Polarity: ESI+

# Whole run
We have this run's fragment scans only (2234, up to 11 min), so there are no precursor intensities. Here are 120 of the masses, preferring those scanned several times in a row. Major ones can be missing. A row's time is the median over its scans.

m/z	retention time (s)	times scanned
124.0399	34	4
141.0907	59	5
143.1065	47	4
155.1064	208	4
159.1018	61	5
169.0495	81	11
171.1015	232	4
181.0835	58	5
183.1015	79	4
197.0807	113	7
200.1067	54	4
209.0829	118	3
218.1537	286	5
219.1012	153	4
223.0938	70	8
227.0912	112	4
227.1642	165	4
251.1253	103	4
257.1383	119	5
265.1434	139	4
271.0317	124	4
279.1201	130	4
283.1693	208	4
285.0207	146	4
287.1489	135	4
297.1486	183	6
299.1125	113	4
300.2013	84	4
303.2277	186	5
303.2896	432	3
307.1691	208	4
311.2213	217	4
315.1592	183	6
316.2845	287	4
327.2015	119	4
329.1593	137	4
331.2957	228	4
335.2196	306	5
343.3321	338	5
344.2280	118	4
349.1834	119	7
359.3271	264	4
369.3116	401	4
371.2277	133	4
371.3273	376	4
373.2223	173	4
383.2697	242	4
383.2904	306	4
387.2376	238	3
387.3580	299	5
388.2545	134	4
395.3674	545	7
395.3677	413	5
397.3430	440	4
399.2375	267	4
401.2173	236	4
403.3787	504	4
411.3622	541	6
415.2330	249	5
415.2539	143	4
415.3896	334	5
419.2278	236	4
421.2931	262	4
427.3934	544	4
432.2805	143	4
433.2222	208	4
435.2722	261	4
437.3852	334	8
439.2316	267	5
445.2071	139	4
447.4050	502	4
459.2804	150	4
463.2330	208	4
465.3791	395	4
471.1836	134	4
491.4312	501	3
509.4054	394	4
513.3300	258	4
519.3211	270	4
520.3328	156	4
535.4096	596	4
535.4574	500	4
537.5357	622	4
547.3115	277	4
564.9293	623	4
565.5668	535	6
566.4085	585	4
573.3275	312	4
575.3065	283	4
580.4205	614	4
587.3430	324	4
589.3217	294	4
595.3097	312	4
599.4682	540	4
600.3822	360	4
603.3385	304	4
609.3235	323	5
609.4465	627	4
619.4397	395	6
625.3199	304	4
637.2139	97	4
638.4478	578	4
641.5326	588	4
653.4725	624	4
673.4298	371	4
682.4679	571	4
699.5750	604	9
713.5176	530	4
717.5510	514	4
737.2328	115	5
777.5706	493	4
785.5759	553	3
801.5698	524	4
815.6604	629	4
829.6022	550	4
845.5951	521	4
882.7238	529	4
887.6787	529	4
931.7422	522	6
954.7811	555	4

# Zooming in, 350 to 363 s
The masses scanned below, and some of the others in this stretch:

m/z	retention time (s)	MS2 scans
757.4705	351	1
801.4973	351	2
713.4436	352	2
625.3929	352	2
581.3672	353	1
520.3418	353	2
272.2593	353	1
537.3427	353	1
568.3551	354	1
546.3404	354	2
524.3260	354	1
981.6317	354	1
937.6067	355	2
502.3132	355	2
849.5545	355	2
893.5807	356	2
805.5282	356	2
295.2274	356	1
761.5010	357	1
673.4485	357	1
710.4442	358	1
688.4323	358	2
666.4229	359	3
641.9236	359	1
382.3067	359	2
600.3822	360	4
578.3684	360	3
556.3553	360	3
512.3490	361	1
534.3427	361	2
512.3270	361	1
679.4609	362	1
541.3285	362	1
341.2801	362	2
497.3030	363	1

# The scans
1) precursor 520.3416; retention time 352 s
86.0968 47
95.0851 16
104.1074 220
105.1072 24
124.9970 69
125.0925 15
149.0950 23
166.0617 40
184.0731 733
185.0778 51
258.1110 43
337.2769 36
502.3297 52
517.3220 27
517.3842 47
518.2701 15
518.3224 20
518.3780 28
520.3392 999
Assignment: Lipid: LPC 18:2 (C26H50NO7P, [M+H]+).
Fragment ions:
  m/z 520.3392 C26H51NO7P+ precursor
  m/z 502.3297 C26H49NO6P+ loss of H2O
  m/z 184.0731 C5H15NO4P+
  m/z 166.0617 C5H13NO3P+
  m/z 104.1074 C5H14NO+
  m/z 86.0968 C5H12N+

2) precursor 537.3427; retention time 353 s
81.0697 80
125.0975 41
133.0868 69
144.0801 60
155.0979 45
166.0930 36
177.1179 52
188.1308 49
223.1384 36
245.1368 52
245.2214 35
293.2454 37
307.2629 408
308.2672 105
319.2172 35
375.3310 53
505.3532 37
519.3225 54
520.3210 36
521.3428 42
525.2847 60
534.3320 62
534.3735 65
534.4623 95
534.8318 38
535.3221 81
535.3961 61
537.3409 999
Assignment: Tentative composition C30H49O8+.

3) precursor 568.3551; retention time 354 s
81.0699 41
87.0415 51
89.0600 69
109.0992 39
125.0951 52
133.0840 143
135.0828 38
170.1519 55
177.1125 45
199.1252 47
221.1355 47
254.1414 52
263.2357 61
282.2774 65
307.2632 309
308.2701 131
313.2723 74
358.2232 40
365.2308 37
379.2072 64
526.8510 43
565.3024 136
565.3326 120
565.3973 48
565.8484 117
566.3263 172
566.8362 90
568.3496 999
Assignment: By mass alone: 89.0600 C4H9O2+, 81.0699 C6H9+.

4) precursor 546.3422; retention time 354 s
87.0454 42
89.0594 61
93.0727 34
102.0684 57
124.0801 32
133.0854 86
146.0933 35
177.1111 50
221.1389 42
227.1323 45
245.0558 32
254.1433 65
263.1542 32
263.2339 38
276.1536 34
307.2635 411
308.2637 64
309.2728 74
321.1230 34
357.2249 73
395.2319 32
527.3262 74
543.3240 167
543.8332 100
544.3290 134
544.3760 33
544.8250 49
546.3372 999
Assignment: By mass alone: 89.0594 C4H9O2+.

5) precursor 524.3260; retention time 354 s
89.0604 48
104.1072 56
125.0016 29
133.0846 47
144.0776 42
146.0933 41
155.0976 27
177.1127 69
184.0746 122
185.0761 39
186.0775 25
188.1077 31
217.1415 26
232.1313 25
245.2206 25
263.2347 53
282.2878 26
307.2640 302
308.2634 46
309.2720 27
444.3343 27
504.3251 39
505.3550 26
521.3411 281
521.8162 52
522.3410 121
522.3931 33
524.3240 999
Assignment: By mass alone: 104.1072 C5H14NO+.

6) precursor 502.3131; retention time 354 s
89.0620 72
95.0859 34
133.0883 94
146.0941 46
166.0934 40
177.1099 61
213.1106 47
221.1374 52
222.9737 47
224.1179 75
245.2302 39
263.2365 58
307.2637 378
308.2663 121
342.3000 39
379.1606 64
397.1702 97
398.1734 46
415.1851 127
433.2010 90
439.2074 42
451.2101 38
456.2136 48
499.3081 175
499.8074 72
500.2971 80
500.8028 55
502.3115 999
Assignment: Tentative composition C27H45NNaO6+. This scan alone may not settle the call.

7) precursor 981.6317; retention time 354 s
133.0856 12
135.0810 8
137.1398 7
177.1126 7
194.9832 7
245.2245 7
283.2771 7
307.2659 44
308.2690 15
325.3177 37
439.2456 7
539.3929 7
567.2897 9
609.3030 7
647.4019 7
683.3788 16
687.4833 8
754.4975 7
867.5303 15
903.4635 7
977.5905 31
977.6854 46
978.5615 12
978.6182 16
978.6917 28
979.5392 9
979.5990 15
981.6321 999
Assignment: By mass alone: 135.0810 C9H11O+, 133.0856 C6H13O3+.

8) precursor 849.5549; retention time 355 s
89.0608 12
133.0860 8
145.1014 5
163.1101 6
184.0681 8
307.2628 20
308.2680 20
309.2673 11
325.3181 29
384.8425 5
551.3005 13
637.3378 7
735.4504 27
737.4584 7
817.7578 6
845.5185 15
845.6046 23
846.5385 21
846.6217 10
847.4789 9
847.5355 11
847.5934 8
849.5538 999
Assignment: By mass alone: 145.1014 C11H13+, 133.0860 C6H13O3+.

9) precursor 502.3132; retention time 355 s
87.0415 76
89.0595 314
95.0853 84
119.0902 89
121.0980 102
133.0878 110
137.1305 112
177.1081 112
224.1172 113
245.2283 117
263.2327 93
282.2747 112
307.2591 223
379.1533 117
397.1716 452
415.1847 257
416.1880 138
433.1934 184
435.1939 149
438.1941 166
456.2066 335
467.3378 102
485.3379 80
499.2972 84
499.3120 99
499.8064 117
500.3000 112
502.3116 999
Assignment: Tentative composition C27H45NNaO6+. This scan alone may not settle the call.

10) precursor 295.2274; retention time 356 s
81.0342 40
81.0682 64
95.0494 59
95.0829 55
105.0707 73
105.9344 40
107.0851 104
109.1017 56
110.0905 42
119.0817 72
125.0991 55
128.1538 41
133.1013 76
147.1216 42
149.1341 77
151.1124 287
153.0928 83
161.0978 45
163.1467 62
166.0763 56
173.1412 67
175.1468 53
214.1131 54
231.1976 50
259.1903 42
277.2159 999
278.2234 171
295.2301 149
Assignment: Composition C18H31O3+; not identified further.
Fragment ions:
  m/z 278.2234 C18H30O2+•
  m/z 277.2159 C18H29O2+ loss of H2O
  m/z 151.1124 C10H15O+
  m/z 133.1013 C10H13+
  m/z 109.1017 C8H13+
  m/z 107.0851 C8H11+
  m/z 105.0707 C8H9+
  m/z 95.0494 C6H7O+

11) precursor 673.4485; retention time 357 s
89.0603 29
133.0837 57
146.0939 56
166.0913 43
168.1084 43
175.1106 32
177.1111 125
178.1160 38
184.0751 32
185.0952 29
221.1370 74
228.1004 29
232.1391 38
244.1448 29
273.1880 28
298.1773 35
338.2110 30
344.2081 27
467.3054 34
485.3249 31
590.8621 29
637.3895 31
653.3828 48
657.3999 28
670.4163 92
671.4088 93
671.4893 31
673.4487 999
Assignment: Tentative composition C34H66NaO11+. The call may need more than this one scan.

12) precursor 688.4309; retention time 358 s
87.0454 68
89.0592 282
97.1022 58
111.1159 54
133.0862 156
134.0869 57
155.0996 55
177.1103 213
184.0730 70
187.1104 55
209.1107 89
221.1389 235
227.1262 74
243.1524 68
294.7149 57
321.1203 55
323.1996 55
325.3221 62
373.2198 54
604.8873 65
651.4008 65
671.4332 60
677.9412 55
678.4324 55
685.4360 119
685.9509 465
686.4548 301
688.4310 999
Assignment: By mass alone: 133.0862 C6H13O3+, 89.0592 C4H9O2+.

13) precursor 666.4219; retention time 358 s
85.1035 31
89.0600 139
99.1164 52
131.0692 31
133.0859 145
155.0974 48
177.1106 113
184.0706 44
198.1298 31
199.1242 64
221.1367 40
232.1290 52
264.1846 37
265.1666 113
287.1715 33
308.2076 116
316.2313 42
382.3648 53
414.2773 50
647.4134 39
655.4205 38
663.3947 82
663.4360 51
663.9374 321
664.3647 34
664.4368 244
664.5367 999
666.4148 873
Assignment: By mass alone: 133.0859 C6H13O3+, 99.1164 C7H15+, 89.0600 C4H9O2+.

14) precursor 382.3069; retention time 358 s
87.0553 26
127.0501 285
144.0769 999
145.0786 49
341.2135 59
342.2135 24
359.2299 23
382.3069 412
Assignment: Tentative composition C21H40N3O3+. This scan alone may not settle the call.
Fragment ions:
  m/z 382.3069 C21H40N3O3+ precursor
  m/z 144.0769 C5H10N3O2+
  m/z 127.0501 C5H7N2O2+

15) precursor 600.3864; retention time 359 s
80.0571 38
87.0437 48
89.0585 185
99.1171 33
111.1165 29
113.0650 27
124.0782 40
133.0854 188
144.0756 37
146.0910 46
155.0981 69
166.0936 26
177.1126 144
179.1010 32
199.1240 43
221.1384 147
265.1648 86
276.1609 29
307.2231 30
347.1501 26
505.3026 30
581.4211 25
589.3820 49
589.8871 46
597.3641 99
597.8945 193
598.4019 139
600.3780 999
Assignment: By mass alone: 111.1165 C8H15+, 99.1171 C7H15+, 87.0437 C4H7O2+.

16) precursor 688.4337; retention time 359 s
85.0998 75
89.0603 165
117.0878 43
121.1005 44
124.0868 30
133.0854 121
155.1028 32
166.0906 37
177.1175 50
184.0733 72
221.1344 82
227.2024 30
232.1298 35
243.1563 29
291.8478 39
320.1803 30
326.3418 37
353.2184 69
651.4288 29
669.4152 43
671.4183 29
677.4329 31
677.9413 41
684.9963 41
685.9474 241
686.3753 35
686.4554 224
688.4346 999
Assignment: By mass alone: 124.0868 C6H10N3+, 121.1005 C9H13+, 89.0603 C4H9O2+.

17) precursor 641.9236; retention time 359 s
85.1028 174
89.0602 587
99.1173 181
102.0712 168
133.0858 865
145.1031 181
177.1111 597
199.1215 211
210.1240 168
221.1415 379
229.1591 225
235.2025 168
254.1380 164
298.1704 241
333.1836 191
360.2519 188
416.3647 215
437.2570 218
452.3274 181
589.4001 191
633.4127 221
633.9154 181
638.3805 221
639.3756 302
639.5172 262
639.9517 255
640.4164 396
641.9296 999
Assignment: By mass alone: 133.0858 C6H13O3+, 99.1173 C7H15+, 89.0602 C4H9O2+.

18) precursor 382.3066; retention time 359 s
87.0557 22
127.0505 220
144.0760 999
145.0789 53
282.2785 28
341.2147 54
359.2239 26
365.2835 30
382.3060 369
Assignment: Tentative composition C21H40N3O3+. This scan alone may not settle the call.
Fragment ions:
  m/z 382.3060 C21H40N3O3+ precursor
  m/z 144.0760 C5H10N3O2+
  m/z 127.0505 C5H7N2O2+

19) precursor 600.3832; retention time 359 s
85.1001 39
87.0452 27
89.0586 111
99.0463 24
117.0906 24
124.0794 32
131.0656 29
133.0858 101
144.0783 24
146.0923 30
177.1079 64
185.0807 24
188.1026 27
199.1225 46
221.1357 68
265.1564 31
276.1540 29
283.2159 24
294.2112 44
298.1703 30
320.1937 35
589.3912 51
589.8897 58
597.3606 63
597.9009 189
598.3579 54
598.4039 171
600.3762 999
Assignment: By mass alone: 146.0923 C5H12N3O2+, 133.0858 C6H13O3+, 117.0906 C6H13O2+.

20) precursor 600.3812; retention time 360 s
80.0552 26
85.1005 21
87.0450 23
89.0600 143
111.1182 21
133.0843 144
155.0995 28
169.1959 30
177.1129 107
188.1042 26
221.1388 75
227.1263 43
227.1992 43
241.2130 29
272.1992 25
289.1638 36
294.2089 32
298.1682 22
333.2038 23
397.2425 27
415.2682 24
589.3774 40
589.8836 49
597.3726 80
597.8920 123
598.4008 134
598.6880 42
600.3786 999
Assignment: By mass alone: 89.0600 C4H9O2+, 85.1005 C6H13+.

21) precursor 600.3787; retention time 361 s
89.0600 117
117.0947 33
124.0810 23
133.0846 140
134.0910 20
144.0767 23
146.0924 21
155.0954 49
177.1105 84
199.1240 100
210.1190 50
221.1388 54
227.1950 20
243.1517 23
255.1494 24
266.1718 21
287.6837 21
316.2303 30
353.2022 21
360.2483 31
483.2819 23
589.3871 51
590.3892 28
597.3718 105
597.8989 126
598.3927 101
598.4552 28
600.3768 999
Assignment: By mass alone: 146.0924 C5H12N3O2+, 144.0767 C5H10N3O2+, 89.0600 C4H9O2+.

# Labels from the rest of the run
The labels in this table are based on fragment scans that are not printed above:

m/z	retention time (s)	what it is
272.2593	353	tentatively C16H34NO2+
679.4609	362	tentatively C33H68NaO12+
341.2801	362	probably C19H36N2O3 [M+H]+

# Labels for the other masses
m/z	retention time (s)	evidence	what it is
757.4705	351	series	likely an ethoxylated polymer, in a series with steps of C2H4O
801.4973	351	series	likely an ethoxylated polymer, in a series with steps of C2H4O
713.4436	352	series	likely an ethoxylated polymer, in a series with steps of C2H4O
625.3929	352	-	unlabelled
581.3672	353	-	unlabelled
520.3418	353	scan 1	LPC 18:2, C26H50NO7P [M+H]+
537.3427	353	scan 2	tentatively C30H49O8+
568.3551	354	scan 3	unlabelled
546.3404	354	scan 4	unlabelled
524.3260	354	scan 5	unlabelled
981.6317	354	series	likely an ethoxylated polymer, in a series with steps of C2H4O
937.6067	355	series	likely an ethoxylated polymer, in a series with steps of C2H4O
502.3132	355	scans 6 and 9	tentatively C27H45NNaO6+
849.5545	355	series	likely an ethoxylated polymer, in a series with steps of C2H4O
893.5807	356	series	likely an ethoxylated polymer, in a series with steps of C2H4O
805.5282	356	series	likely an ethoxylated polymer, in a series with steps of C2H4O
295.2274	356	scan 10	C18H31O3+
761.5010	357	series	likely an ethoxylated polymer, in a series with steps of C2H4O
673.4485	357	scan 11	tentatively C34H66NaO11+
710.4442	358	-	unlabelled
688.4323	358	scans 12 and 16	unlabelled
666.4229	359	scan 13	unlabelled
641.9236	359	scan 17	unlabelled
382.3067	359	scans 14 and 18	tentatively C21H40N3O3+
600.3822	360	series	likely an ethoxylated polymer, in a series with steps of C2H4O
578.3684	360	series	likely an ethoxylated polymer, in a series with steps of C2H4O
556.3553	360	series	likely an ethoxylated polymer, in a series with steps of C2H4O
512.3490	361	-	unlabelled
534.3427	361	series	likely an ethoxylated polymer, in a series with steps of C2H4O
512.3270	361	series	likely an ethoxylated polymer, in a series with steps of C2H4O
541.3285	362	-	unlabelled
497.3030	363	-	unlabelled